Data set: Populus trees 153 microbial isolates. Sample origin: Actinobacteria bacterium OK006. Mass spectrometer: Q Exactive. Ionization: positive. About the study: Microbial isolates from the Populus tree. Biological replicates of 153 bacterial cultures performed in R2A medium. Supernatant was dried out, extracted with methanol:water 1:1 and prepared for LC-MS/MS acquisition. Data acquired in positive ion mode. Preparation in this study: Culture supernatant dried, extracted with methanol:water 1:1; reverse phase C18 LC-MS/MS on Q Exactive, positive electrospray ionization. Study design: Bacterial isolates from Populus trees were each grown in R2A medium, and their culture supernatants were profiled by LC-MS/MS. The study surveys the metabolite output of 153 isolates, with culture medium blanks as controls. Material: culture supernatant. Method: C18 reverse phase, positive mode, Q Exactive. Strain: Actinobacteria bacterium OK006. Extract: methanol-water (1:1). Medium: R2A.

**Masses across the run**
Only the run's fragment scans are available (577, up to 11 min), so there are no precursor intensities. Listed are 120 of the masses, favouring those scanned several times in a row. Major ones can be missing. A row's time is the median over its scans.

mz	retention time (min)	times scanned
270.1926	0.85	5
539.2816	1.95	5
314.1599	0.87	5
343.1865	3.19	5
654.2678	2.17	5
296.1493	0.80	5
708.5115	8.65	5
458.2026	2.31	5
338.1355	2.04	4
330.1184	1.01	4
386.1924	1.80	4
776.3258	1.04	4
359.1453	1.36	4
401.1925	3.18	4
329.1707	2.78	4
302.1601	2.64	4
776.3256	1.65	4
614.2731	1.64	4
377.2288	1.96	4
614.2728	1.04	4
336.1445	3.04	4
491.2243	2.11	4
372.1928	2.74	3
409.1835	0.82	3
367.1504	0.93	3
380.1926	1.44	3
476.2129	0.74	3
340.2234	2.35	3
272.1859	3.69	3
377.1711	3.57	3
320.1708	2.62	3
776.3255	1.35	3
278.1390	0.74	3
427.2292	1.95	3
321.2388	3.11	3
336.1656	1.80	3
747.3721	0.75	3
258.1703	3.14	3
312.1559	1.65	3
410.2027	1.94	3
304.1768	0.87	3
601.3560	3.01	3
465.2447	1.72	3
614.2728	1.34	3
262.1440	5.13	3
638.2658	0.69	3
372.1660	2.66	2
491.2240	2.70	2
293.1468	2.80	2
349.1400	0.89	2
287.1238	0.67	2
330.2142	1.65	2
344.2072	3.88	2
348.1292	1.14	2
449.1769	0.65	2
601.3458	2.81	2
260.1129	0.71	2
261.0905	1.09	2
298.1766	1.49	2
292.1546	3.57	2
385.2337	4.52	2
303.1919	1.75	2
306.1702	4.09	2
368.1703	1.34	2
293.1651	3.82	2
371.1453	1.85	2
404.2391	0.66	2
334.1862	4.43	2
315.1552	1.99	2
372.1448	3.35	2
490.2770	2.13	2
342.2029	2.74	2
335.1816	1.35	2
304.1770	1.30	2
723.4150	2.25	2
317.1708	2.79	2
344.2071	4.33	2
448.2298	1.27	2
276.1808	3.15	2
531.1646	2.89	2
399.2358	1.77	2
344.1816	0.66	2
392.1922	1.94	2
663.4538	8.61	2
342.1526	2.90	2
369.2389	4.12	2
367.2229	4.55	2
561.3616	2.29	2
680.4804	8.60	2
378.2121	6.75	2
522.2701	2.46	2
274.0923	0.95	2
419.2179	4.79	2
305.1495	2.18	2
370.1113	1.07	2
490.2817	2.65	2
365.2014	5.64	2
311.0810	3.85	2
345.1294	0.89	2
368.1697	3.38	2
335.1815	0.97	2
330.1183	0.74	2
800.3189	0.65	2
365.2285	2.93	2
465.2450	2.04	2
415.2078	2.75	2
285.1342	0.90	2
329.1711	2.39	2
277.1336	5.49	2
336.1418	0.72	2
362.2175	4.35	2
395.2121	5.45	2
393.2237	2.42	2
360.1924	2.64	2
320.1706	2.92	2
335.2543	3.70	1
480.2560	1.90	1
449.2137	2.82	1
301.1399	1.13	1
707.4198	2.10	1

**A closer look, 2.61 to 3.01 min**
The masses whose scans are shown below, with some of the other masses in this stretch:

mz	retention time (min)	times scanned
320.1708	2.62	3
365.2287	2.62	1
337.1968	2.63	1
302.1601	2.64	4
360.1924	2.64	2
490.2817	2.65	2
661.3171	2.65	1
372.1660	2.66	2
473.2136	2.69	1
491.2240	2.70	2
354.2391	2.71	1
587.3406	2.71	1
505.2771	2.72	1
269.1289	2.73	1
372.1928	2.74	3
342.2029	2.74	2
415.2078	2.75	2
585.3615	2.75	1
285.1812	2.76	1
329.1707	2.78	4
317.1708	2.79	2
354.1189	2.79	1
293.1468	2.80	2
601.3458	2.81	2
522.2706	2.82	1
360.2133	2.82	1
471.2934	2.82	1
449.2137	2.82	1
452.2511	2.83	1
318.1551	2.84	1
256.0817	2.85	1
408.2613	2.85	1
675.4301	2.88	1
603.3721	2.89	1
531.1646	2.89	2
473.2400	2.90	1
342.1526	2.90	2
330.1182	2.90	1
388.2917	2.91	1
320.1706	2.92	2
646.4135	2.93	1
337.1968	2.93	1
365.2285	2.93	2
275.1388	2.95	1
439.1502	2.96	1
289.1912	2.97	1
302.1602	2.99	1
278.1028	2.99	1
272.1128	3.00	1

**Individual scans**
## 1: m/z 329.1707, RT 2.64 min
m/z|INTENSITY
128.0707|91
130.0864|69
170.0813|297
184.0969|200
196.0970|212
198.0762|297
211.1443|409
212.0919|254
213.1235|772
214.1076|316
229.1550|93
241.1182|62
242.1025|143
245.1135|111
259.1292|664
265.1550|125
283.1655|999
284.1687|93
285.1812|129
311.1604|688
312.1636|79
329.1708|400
C15H25N2O6+; most likely C15H24N2O6 as [M+H]+. No structure assigned. (p = 0.90). Likely class: Carboxylic acids and derivatives.
Assigned peaks:
- 329.1708 = C15H25N2O6+ (precursor)
- 311.1604 = C15H23N2O5+ (loss of H2O)
- 285.1812 = C14H25N2O4+ (loss of CO2)
- 283.1655 = C14H23N2O4+ (loss of CH2O2)
- 265.1550 = C14H21N2O3+ (loss of CH2O2 + H2O)
- 259.1292 = C11H19N2O5+ (loss of C4H6O)
- 245.1135 = C10H17N2O5+ (loss of C5H8O)
- 242.1025 = C11H16NO5+ (loss of C4H9NO)
- 241.1182 = C11H17N2O4+ (loss of C4H8O2)
- 229.1550 = C11H21N2O3+ (loss of C4H4O3)
- 214.1076 = C10H16NO4+ (loss of C5H9NO2)
- 213.1235 = C10H17N2O3+ (loss of C5H8O3)
- 212.0919 = C10H14NO4+ (loss of C5H11NO2)
- 211.1443 = C11H19N2O2+ (loss of C4H6O4)
- 198.0762 = C9H12NO4+ (loss of C6H13NO2)
- 196.0970 = C10H14NO3+ (loss of C5H11NO3)
- 184.0969 = C9H14NO3+ (loss of C6H11NO3)
- 170.0813 = C8H12NO3+ (loss of C7H13NO3)
- 130.0864 = C6H12NO2+ (loss of C9H13NO4)
- 128.0707 = C6H10NO2+

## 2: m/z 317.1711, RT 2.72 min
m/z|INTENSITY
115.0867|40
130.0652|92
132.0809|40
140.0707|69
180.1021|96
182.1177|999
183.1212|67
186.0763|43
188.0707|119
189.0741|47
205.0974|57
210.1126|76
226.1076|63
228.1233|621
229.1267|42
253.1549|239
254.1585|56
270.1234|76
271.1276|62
Best ion formula, uncertain: C14H25N2O6+. (p = 0.70). Likely class: Carboxylic acids and derivatives.
Assigned peaks:
- 253.1549 = C13H21N2O3+ (loss of CH2O2 + H2O)
- 228.1233 = C11H18NO4+ (loss of C3H7NO2)
- 226.1076 = C11H16NO4+ (loss of C3H9NO2)
- 210.1126 = C11H16NO3+ (loss of C3H9NO3)
- 205.0974 = C11H13N2O2+
- 188.0707 = C11H10NO2+
- 186.0763 = C8H12NO4+ (loss of C6H13NO2)
- 182.1177 = C10H16NO2+ (loss of C4H9NO4)
- 180.1021 = C10H14NO2+ (loss of C4H11NO4)
- 140.0707 = C7H10NO2+ (loss of C7H15NO4)
- 132.0809 = C9H10N+
- 130.0652 = C9H8N+
- 115.0867 = C5H11N2O+

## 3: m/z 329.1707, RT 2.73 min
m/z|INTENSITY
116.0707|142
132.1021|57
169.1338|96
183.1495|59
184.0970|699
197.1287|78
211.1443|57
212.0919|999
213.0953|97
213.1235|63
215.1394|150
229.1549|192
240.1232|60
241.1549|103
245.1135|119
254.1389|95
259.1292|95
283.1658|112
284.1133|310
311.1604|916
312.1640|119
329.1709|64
C15H25N2O6+; most likely C15H24N2O6 as [M+H]+. No structure assigned. (p = 0.95).
Assigned peaks:
- 329.1709 = C15H25N2O6+ (precursor)
- 311.1604 = C15H23N2O5+ (loss of H2O)
- 284.1133 = C13H18NO6+ (loss of C2H7N)
- 283.1658 = C14H23N2O4+ (loss of CH2O2)
- 259.1292 = C11H19N2O5+ (loss of C4H6O)
- 254.1389 = C13H20NO4+ (loss of C2H5NO2)
- 245.1135 = C10H17N2O5+ (loss of C5H8O)
- 241.1549 = C12H21N2O3+ (loss of C3H4O3)
- 240.1232 = C12H18NO4+ (loss of C3H7NO2)
- 229.1549 = C11H21N2O3+ (loss of C4H4O3)
- 215.1394 = C10H19N2O3+ (loss of C5H6O3)
- 213.1235 = C10H17N2O3+ (loss of C5H8O3)
- 212.0919 = C10H14NO4+ (loss of C5H11NO2)
- 211.1443 = C11H19N2O2+ (loss of C4H6O4)
- 197.1287 = C10H17N2O2+ (loss of C5H8O4)
- 184.0970 = C9H14NO3+ (loss of C6H11NO3)
- 183.1495 = C10H19N2O+ (loss of C5H6O5)
- 169.1338 = C9H17N2O+ (loss of C6H8O5)
- 132.1021 = C6H14NO2+ (loss of C9H11NO4)
- 116.0707 = C5H10NO2+
Structure candidates for C15H24N2O6 [M+H]+, most likely first:
- CC(C)C(NC(=O)C1CCCN1C(=O)CCCC(=O)O)C(=O)O (in silico), p=0.21
- not listed, p=0.79

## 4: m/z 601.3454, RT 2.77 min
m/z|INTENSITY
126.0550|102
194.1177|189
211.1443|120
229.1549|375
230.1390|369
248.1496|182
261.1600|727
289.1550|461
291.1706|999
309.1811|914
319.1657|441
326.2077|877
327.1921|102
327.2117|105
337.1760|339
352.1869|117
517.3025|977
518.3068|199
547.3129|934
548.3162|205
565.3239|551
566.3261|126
C28H49N4O10+; most likely C28H48N4O10 as [M+H]+. No structure assigned. (p = 0.72).
Assigned peaks:
- 565.3239 = C28H45N4O8+ (loss of 2 H2O)
- 547.3129 = C28H43N4O7+ (loss of 3 H2O)
- 352.1869 = C17H26N3O5+
- 337.1760 = C17H25N2O5+
- 327.1921 = C16H27N2O5+
- 326.2077 = C16H28N3O4+
- 319.1657 = C17H23N2O4+
- 309.1811 = C16H25N2O4+
- 291.1706 = C16H23N2O3+
- 289.1550 = C16H21N2O3+
- 261.1600 = C15H21N2O2+
- 248.1496 = C11H22NO5+
- 230.1390 = C11H20NO4+
- 229.1549 = C11H21N2O3+
- 211.1443 = C11H19N2O2+
- 194.1177 = C11H16NO2+
- 126.0550 = C6H8NO2+

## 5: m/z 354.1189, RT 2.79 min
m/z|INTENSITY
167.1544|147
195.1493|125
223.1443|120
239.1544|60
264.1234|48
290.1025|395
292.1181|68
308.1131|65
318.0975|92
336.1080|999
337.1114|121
Best ion formula, uncertain: C16H20NO8+. (p = 0.82).
Assigned peaks:
- 336.1080 = C16H18NO7+ (loss of H2O)
- 318.0975 = C16H16NO6+ (loss of 2 H2O)
- 308.1131 = C15H18NO6+ (loss of CH2O2)
- 292.1181 = C15H18NO5+ (loss of CH2O3)
- 290.1025 = C15H16NO5+ (loss of CH2O2 + H2O)
- 264.1234 = C14H18NO4+ (loss of C2H2O4)

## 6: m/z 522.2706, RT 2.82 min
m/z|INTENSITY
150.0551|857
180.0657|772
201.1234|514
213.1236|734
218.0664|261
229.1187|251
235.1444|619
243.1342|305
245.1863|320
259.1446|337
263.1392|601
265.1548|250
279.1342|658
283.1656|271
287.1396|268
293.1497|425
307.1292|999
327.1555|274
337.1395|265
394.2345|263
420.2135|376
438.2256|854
No annotation.

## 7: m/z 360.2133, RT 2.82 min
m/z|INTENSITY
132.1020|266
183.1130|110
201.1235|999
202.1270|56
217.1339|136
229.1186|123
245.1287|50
Composition C16H30N3O6+; not identified further. Possibly formed in the source. (p = 0.99).
Assigned peaks:
- 245.1287 = C14H17N2O2+
- 229.1186 = C10H17N2O4+ (loss of C6H13NO2)
- 217.1339 = C13H17N2O+
- 201.1235 = C9H17N2O3+ (loss of C7H13NO3)
- 183.1130 = C9H15N2O2+ (loss of C7H15NO4)
- 132.1020 = C6H14NO2+

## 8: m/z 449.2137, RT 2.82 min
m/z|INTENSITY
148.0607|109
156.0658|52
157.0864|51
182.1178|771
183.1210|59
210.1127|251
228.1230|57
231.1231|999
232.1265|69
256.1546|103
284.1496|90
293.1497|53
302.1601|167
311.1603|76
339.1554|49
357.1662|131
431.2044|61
Tentative formulas, best first: C19H33N2O10+, score 0.78. Top candidate: [M+H]+ of C19H32N2O10. Assuming C19H33N2O10+: assigned ions: 431.2044 C19H31N2O9+, 357.1662 C16H25N2O7+, 339.1554 C16H23N2O6+, 311.1603 C15H23N2O5+, 302.1601 C14H24NO6+, 284.1496 C14H22NO5+, 256.1546 C13H22NO4+, 231.1231 C11H19O5+, 228.1230 C11H18NO4+, 210.1127 C11H16NO3+, 182.1178 C10H16NO2+, 157.0864 C8H13O3+, 156.0658 C7H10NO3+, 148.0607 C5H10NO4+.

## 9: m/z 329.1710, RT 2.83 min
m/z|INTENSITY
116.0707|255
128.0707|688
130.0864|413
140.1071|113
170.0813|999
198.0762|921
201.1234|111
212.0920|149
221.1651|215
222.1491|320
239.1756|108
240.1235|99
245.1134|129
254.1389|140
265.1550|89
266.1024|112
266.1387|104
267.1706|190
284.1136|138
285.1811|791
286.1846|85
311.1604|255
C15H25N2O6+; most likely C15H24N2O6 as [M+H]+. No structure assigned. (p = 0.85).
Assigned peaks:
- 311.1604 = C15H23N2O5+ (loss of H2O)
- 285.1811 = C14H25N2O4+ (loss of CO2)
- 284.1136 = C13H18NO6+ (loss of C2H7N)
- 267.1706 = C14H23N2O3+ (loss of CH2O3)
- 266.1387 = C14H20NO4+ (loss of CH5NO2)
- 266.1024 = C13H16NO5+
- 265.1550 = C14H21N2O3+ (loss of CH2O2 + H2O)
- 254.1389 = C13H20NO4+ (loss of C2H5NO2)
- 245.1134 = C10H17N2O5+ (loss of C5H8O)
- 240.1235 = C12H18NO4+ (loss of C3H7NO2)
- 239.1756 = C13H23N2O2+ (loss of C2H2O4)
- 222.1491 = C13H20NO2+ (loss of C2H5NO4)
- 221.1651 = C13H21N2O+ (loss of C2H4O5)
- 212.0920 = C10H14NO4+ (loss of C5H11NO2)
- 201.1234 = C9H17N2O3+ (loss of C6H8O3)
- 198.0762 = C9H12NO4+ (loss of C6H13NO2)
- 170.0813 = C8H12NO3+ (loss of C7H13NO3)
- 140.1071 = C8H14NO+ (loss of C7H11NO5)
- 130.0864 = C6H12NO2+ (loss of C9H13NO4)
- 128.0707 = C6H10NO2+
- 116.0707 = C5H10NO2+

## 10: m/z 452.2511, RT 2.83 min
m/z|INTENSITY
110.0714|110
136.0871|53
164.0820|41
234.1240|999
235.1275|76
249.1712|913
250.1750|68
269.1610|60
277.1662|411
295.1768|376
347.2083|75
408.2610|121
Best ion formula, uncertain: C21H34N5O6+. (p = 0.60).
Assigned peaks:
- 408.2610 = C20H34N5O4+ (loss of CO2)
- 347.2083 = C18H27N4O3+ (loss of C3H7NO3)
- 295.1768 = C14H23N4O3+ (loss of C7H11NO3)
- 277.1662 = C14H21N4O2+ (loss of C7H13NO4)
- 269.1610 = C12H21N4O3+ (loss of C9H13NO3)
- 249.1712 = C13H21N4O+
- 234.1240 = C12H16N3O2+
- 164.0820 = C8H10N3O+
- 136.0871 = C7H10N3+
- 110.0714 = C5H8N3+

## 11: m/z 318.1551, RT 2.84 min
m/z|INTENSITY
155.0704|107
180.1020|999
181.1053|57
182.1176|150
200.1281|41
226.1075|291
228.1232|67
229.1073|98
Composition C14H24NO7+; not identified further. (p = 0.99). Likely class: Carboxylic acids and derivatives.
Assigned peaks:
- 229.1073 = C11H17O5+ (loss of C3H7NO2)
- 228.1232 = C11H18NO4+ (loss of C3H6O3)
- 226.1075 = C11H16NO4+ (loss of C3H8O3)
- 200.1281 = C10H18NO3+ (loss of C4H6O4)
- 182.1176 = C10H16NO2+ (loss of C4H8O5)
- 180.1020 = C10H14NO2+ (loss of C4H10O5)
- 155.0704 = C8H11O3+ (loss of C6H13NO4)

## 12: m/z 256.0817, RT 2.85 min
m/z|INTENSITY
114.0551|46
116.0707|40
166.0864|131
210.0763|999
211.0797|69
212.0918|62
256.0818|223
C11H14NO6+; most likely C11H13NO6 as [M+H]+. No structure assigned. (p = 0.97). Likely class: Carboxylic acids and derivatives.
Assigned peaks:
- 256.0818 = C11H14NO6+ (precursor)
- 212.0918 = C10H14NO4+ (loss of CO2)
- 210.0763 = C10H12NO4+ (loss of CH2O2)
- 166.0864 = C9H12NO2+ (loss of C2H2O4)
- 116.0707 = C5H10NO2+ (loss of C6H4O4)
- 114.0551 = C5H8NO2+ (loss of C6H6O4)

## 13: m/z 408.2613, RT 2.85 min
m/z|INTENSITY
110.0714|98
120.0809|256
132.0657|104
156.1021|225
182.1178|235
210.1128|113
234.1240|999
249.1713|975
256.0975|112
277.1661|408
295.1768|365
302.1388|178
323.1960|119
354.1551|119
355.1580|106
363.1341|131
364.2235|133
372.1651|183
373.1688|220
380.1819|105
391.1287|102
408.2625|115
C20H34N5O4+; most likely C20H33N5O4 as [M+H]+. No structure assigned. A better scan would help confirm this. (p = 0.76).
Assigned peaks:
- 408.2625 = C20H34N5O4+ (precursor)
- 364.2235 = C19H30N3O4+ (loss of CH4N2)
- 323.1960 = C17H27N2O4+ (loss of C3H7N3)
- 295.1768 = C14H23N4O3+ (loss of C6H11NO)
- 277.1661 = C14H21N4O2+ (loss of C6H13NO2)
- 249.1713 = C13H21N4O+ (loss of C7H13NO3)
- 234.1240 = C12H16N3O2+ (loss of C8H18N2O2)
- 210.1128 = C11H16NO3+ (loss of C9H18N4O)
- 182.1178 = C10H16NO2+
- 156.1021 = C8H14NO2+
- 132.0657 = C5H10NO3+
- 120.0809 = C8H10N+
- 110.0714 = C5H8N3+

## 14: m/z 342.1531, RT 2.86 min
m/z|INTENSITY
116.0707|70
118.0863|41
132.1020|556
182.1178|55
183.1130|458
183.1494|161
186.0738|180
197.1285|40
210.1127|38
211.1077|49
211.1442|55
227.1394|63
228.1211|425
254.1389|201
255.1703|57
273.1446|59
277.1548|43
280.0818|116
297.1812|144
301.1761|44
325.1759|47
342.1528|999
C14H25NNaO7+; most likely C14H25NO7 as [M+Na]+. No structure assigned. Another ion of the same compound would help confirm this. (p = 0.92).
Assigned peaks:
- 342.1528 = C14H25NNaO7+ (precursor)
- 254.1389 = C13H20NO4+
- 228.1211 = C9H19NNaO4+ (loss of C5H6O3)
- 210.1127 = C11H16NO3+
- 186.0738 = C6H13NNaO4+ (loss of C8H12O3)
- 182.1178 = C10H16NO2+ (loss of C4H9NaO5)
- 132.1020 = C6H14NO2+
- 118.0863 = C5H12NO2+
- 116.0707 = C5H10NO2+

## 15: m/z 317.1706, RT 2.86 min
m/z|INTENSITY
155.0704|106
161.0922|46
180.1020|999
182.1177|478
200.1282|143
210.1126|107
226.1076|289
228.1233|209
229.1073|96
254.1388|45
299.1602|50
Composition C14H25N2O6+; not identified further. (p = 1.00). Likely class: Carboxylic acids and derivatives. Possibly formed in the source.
Assigned peaks:
- 299.1602 = C14H23N2O5+ (loss of H2O)
- 254.1388 = C13H20NO4+ (loss of CH5NO2)
- 229.1073 = C11H17O5+ (loss of C3H8N2O)
- 228.1233 = C11H18NO4+ (loss of C3H7NO2)
- 226.1076 = C11H16NO4+ (loss of C3H9NO2)
- 210.1126 = C11H16NO3+ (loss of C3H9NO3)
- 200.1282 = C10H18NO3+ (loss of C4H7NO3)
- 182.1177 = C10H16NO2+ (loss of C4H9NO4)
- 180.1020 = C10H14NO2+ (loss of C4H11NO4)
- 161.0922 = C6H13N2O3+ (loss of C8H12O3)
- 155.0704 = C8H11O3+ (loss of C6H14N2O3)

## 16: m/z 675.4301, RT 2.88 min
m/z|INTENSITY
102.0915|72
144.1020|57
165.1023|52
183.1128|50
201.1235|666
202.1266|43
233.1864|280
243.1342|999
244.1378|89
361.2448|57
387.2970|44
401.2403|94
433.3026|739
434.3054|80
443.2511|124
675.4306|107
Fragments with one fitting formula: 165.1023 C9H13N2O+, 144.1020 C7H14NO2+, 102.0915 C5H12NO+.

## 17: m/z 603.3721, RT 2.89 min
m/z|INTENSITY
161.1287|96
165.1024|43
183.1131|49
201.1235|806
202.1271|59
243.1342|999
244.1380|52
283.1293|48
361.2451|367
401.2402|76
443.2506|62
Likely CC(=O)NCCCCCN(O)C(=O)CCC(=O)NCCCCCN(O)C(=O)CCC(=O)NCCCCCN(O)C(C)=O or a close isomer (C27H50N6O9, [M+H]+). (p = 0.73). Likely class: Fatty Acyls.
Assigned peaks:
- 443.2506 = C20H35N4O7+ (loss of C7H16N2O2)
- 401.2402 = C18H33N4O6+
- 361.2451 = C16H33N4O5+
- 283.1293 = C13H19N2O5+
- 243.1342 = C11H19N2O4+
- 201.1235 = C9H17N2O3+
- 183.1131 = C9H15N2O2+
- 165.1024 = C9H13N2O+
- 161.1287 = C7H17N2O2+
Structure candidates for C27H50N6O9 [M+H]+, most likely first:
- CC(=O)NCCCCCN(O)C(=O)CCC(=O)NCCCCCN(O)C(=O)CCC(=O)NCCCCCN(O)C(C)=O, p=0.19
- not listed, p=0.81

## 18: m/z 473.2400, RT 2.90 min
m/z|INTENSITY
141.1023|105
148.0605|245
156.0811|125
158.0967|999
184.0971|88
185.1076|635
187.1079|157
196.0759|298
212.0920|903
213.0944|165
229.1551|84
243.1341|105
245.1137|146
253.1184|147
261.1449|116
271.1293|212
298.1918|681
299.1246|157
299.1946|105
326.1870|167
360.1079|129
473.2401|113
C24H33N4O6+; most likely C24H32N4O6 as [M+H]+. No structure assigned. (p = 0.90).
Assigned peaks:
- 473.2401 = C24H33N4O6+ (precursor)
- 360.1079 = C16H16N4O6+•
- 326.1870 = C19H24N3O2+ (loss of C5H9NO4)
- 299.1246 = C13H19N2O6+ (loss of C11H14N2)
- 298.1918 = C18H24N3O+ (loss of C6H9NO5)
- 271.1293 = C12H19N2O5+
- 261.1449 = C11H21N2O5+
- 253.1184 = C12H17N2O4+
- 245.1137 = C10H17N2O5+
- 243.1341 = C11H19N2O4+
- 229.1551 = C11H21N2O3+
- 212.0920 = C10H14NO4+
- 196.0759 = C13H10NO+
- 187.1079 = C8H15N2O3+
- 185.1076 = C12H13N2+
- 184.0971 = C9H14NO3+
- 158.0967 = C11H12N+
- 156.0811 = C11H10N+
- 148.0605 = C5H10NO4+
- 141.1023 = C7H13N2O+

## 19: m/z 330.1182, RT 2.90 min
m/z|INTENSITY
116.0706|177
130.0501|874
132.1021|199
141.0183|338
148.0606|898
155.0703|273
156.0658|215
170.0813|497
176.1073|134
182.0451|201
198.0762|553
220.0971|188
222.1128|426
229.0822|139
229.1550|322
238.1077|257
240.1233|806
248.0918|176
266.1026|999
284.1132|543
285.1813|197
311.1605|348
C14H20NO8+; most likely C14H19NO8 as [M+H]+. No structure assigned. (p = 0.96). Likely class: Carboxylic acids and derivatives.
Assigned peaks:
- 284.1132 = C13H18NO6+ (loss of CH2O2)
- 266.1026 = C13H16NO5+ (loss of CH2O2 + H2O)
- 248.0918 = C13H14NO4+
- 240.1233 = C12H18NO4+ (loss of C2H2O4)
- 238.1077 = C12H16NO4+ (loss of C2H4O4)
- 222.1128 = C12H16NO3+ (loss of C2H4O5)
- 220.0971 = C12H14NO3+ (loss of C2H6O5)
- 198.0762 = C9H12NO4+ (loss of C5H8O4)
- 182.0451 = C8H8NO4+ (loss of C6H12O4)
- 176.1073 = C11H14NO+ (loss of C3H6O7)
- 170.0813 = C8H12NO3+ (loss of C6H8O5)
- 156.0658 = C7H10NO3+ (loss of C7H10O5)
- 155.0703 = C8H11O3+ (loss of C6H9NO5)
- 148.0606 = C5H10NO4+ (loss of C9H10O4)
- 141.0183 = C6H5O4+ (loss of C8H15NO4)
- 132.1021 = C6H14NO2+ (loss of C8H6O6)
- 130.0501 = C5H8NO3+
- 116.0706 = C5H10NO2+

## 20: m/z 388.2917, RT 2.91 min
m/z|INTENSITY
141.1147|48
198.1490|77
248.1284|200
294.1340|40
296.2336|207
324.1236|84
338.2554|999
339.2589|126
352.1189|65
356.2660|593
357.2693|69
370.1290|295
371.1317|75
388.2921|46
Mass differences fit CH4O to 356.2660.

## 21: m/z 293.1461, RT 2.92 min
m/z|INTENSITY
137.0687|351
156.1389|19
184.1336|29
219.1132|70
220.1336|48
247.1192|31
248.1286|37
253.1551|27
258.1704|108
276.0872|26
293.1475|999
Best ion formula, uncertain: C13H22N2NaO4+. A better scan would help confirm this. (p = 0.53).
Assigned peaks:
- 293.1475 = C13H22N2NaO4+ (precursor)
- 253.1551 = C13H21N2O3+ (loss of HNaO)
- 220.1336 = C13H18NO2+
- 219.1132 = C12H15N2O2+
- 184.1336 = C10H18NO2+ (loss of C3H4NNaO2)
- 156.1389 = C9H18NO+ (loss of C4H4NNaO3)
- 137.0687 = C5H10N2NaO+ (loss of C8H12O3)

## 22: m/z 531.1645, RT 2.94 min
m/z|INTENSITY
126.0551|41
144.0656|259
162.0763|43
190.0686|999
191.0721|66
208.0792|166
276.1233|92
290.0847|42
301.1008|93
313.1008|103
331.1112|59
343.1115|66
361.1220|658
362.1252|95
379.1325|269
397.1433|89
Tentative formulas, best first: C22H31N2O11S+, score 0.59. Top candidate: [M+H]+ of C22H30N2O11S. Assuming C22H31N2O11S+: peaks explained: 397.1433 C18H25N2O6S+, 379.1325 C18H23N2O5S+, 361.1220 C18H21N2O4S+, 331.1112 C17H19N2O3S+, 301.1008 C16H17N2O2S+, 290.0847 C15H16NO3S+, 276.1233 C15H18NO4+, 208.0792 C11H14NOS+, 190.0686 C11H12NS+, 162.0763 C6H12NO4+, 144.0656 C6H10NO3+, 126.0551 C6H8NO2+.

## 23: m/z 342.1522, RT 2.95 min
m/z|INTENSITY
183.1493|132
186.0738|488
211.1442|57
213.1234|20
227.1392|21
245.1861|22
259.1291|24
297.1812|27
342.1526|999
C14H25NNaO7+; most likely C14H25NO7 as [M+Na]+. No structure assigned. Another ion of the same compound would help confirm this. (p = 0.93).
Assigned peaks:
- 342.1526 = C14H25NNaO7+ (precursor)
- 186.0738 = C6H13NNaO4+ (loss of C8H12O3)

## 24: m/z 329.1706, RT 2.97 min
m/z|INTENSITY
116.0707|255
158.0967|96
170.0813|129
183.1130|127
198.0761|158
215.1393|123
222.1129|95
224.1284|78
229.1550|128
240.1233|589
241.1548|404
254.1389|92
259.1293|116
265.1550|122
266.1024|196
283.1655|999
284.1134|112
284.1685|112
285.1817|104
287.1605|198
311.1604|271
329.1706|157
C15H25N2O6+; most likely C15H24N2O6 as [M+H]+. No structure assigned. (p = 0.97).
Assigned peaks:
- 329.1706 = C15H25N2O6+ (precursor)
- 311.1604 = C15H23N2O5+ (loss of H2O)
- 287.1605 = C13H23N2O5+ (loss of C2H2O)
- 285.1817 = C14H25N2O4+ (loss of CO2)
- 284.1134 = C13H18NO6+ (loss of C2H7N)
- 283.1655 = C14H23N2O4+ (loss of CH2O2)
- 266.1024 = C13H16NO5+
- 265.1550 = C14H21N2O3+ (loss of CH2O2 + H2O)
- 259.1293 = C11H19N2O5+ (loss of C4H6O)
- 254.1389 = C13H20NO4+ (loss of C2H5NO2)
- 241.1548 = C12H21N2O3+ (loss of C3H4O3)
- 240.1233 = C12H18NO4+ (loss of C3H7NO2)
- 229.1550 = C11H21N2O3+ (loss of C4H4O3)
- 224.1284 = C12H18NO3+ (loss of C3H7NO3)
- 222.1129 = C12H16NO3+ (loss of C3H9NO3)
- 215.1393 = C10H19N2O3+ (loss of C5H6O3)
- 198.0761 = C9H12NO4+ (loss of C6H13NO2)
- 183.1130 = C9H15N2O2+ (loss of C6H10O4)
- 170.0813 = C8H12NO3+ (loss of C7H13NO3)
- 158.0967 = C11H12N+
- 116.0707 = C5H10NO2+

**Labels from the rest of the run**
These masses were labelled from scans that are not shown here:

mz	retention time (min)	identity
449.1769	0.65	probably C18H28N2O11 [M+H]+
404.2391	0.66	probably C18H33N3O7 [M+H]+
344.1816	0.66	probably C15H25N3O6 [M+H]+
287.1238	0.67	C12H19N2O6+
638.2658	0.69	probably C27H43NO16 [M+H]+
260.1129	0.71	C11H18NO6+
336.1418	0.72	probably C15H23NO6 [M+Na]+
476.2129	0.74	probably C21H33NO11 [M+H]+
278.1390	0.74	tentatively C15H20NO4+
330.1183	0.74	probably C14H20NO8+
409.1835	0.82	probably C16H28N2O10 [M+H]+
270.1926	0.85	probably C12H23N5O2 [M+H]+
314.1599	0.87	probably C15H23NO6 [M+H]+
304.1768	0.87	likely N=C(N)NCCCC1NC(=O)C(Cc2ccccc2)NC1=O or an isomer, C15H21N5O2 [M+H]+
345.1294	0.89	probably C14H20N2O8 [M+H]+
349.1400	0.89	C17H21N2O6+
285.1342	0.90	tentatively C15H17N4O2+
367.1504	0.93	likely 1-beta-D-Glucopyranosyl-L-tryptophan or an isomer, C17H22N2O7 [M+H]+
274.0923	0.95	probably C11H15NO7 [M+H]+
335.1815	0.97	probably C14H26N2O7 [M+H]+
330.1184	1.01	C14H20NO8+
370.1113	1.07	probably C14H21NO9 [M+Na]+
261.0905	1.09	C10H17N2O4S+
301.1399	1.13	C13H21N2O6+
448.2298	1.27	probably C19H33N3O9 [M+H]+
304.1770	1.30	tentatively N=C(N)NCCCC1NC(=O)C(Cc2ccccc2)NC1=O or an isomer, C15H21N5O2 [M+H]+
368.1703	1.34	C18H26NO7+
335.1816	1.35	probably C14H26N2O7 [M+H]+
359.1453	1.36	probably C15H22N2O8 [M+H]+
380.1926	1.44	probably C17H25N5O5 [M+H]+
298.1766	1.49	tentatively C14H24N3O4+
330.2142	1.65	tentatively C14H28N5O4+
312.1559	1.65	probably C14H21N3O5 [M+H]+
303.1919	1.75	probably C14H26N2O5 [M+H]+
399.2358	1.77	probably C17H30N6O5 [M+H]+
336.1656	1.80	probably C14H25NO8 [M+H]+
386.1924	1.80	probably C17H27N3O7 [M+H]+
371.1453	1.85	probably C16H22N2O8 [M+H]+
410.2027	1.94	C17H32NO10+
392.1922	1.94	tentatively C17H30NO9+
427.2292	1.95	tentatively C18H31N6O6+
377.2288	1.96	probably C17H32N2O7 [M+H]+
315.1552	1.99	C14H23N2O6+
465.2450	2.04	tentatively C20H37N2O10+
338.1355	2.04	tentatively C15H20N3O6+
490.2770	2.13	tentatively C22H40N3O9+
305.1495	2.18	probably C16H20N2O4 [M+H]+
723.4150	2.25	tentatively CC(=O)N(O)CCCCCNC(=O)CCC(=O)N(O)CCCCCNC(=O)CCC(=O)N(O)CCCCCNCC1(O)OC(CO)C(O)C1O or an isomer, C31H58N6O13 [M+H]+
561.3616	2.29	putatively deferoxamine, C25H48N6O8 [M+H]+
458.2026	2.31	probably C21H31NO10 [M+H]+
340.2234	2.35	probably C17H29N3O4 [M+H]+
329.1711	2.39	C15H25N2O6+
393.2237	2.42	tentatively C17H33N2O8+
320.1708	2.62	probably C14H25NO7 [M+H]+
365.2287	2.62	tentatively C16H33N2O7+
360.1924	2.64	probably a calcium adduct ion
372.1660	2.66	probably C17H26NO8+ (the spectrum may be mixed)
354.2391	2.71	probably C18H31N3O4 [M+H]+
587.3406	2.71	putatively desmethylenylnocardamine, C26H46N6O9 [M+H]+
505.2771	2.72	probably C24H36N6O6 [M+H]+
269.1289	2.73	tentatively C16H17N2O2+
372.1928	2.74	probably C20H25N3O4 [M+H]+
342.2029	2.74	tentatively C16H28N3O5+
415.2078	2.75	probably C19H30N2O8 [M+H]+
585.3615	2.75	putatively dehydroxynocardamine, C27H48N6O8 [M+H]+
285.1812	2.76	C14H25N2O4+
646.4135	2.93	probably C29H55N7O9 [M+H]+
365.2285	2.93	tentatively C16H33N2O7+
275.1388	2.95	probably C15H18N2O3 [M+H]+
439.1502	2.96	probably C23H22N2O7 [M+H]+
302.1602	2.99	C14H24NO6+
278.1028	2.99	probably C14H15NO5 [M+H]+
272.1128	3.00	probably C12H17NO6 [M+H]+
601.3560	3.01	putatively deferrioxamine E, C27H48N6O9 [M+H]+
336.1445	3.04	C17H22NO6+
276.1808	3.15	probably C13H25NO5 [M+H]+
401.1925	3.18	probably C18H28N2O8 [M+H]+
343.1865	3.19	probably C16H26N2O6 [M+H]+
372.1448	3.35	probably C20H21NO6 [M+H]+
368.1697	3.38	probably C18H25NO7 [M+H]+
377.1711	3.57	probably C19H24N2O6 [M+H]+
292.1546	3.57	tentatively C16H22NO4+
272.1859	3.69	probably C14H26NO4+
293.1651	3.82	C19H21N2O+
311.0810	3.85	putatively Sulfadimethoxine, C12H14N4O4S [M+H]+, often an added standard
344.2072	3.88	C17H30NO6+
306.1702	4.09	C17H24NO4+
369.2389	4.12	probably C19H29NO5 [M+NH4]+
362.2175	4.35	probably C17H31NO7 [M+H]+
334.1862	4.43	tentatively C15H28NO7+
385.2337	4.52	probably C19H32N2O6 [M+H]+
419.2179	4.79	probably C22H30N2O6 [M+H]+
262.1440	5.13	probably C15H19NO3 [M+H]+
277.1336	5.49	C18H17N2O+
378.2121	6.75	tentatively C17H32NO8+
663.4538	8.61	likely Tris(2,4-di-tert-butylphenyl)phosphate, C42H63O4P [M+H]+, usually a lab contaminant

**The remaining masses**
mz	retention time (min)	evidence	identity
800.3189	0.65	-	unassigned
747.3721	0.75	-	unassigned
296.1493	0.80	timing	probably [M+H-H2O]+ of the molecule that gives 314.1599 (C15H23NO6)
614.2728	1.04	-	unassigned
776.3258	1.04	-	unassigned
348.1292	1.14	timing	probably [M+H]+ of the molecule that gives 370.1113 (C14H21NO9)
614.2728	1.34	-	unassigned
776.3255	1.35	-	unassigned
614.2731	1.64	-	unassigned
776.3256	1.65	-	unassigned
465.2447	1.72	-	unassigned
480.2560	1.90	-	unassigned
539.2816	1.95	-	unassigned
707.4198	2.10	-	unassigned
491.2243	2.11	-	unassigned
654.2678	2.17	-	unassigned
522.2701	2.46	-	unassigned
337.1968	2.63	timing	probably [M+NH4]+ of the molecule that gives 320.1708 (C14H25NO7)
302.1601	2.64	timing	probably [M+H-H2O]+ of the molecule that gives 320.1708 (C14H25NO7)
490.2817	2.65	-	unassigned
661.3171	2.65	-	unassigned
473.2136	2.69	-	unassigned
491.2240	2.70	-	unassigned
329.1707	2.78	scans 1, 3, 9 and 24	probably C15H24N2O6 [M+H]+
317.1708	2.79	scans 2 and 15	tentatively C14H25N2O6+
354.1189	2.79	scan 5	tentatively C16H20NO8+
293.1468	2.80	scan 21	tentatively C13H22N2NaO4+
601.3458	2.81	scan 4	probably C28H48N4O10 [M+H]+
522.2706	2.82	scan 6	unassigned
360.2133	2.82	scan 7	C16H30N3O6+
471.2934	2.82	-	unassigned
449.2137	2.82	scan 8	unassigned
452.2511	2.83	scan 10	tentatively C21H34N5O6+
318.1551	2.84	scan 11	C14H24NO7+
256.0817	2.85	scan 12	probably C11H13NO6 [M+H]+
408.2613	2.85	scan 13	probably C20H33N5O4 [M+H]+
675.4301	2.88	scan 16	unassigned
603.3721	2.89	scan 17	likely CC(=O)NCCCCCN(O)C(=O)CCC(=O)NCCCCCN(O)C(=O)CCC(=O)NCCCCCN(O)C(C)=O or an isomer, C27H50N6O9 [M+H]+
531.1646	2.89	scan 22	unassigned
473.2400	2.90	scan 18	probably C24H32N4O6 [M+H]+
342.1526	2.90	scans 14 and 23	probably C14H25NO7 [M+Na]+
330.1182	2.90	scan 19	probably C14H19NO8 [M+H]+
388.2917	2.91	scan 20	unassigned
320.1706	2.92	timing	probably [M+H]+ of the molecule that gives 342.1526 (C14H25NO7)
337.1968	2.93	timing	probably [M+NH4]+ of the molecule that gives 342.1526 (C14H25NO7)
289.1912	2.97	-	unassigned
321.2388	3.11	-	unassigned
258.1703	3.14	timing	probably [M+H-H2O]+ of the molecule that gives 276.1808 (C13H25NO5)
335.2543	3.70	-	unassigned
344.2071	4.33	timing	probably [M+H-H2O]+ of the molecule that gives 362.2175 (C17H31NO7)
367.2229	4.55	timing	probably [M+H-H2O]+ of the molecule that gives 385.2337 (C19H32N2O6)
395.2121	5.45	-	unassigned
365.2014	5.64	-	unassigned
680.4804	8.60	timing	probably [M+NH4]+ of the molecule that gives 663.4538 (likely Tris(2,4-di-tert-butylphenyl)phosphate), usually a lab contaminant
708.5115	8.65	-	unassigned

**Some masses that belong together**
- At 0.87 min, 2 masses probably come from one molecule, C15H23NO6: 314.1599 [M+H]+ and 296.1493 [M+H-H2O]+.
- At 1.07 min, 2 masses probably come from one molecule, C14H21NO9: 370.1113 [M+Na]+ and 348.1292 [M+H]+.
- At 2.62 min, 3 masses probably come from one molecule, C14H25NO7: 320.1708 [M+H]+, 337.1968 [M+NH4]+ and 302.1601 [M+H-H2O]+.
- At 2.90 min, 3 masses probably come from one molecule, C14H25NO7: 342.1526 [M+Na]+, 320.1706 [M+H]+ and 337.1968 [M+NH4]+.
- At 3.15 min, 2 masses probably come from one molecule, C13H25NO5: 276.1808 [M+H]+ and 258.1703 [M+H-H2O]+.
- At 4.35 min, 2 masses probably come from one molecule, C17H31NO7: 362.2175 [M+H]+ and 344.2071 [M+H-H2O]+.
- At 4.52 min, 2 masses probably come from one molecule, C19H32N2O6: 385.2337 [M+H]+ and 367.2229 [M+H-H2O]+.
- At 8.61 min, 2 masses probably come from one molecule, likely Tris(2,4-di-tert-butylphenyl)phosphate (C42H63O4P), usually a lab contaminant: 663.4538 [M+H]+ and 680.4804 [M+NH4]+.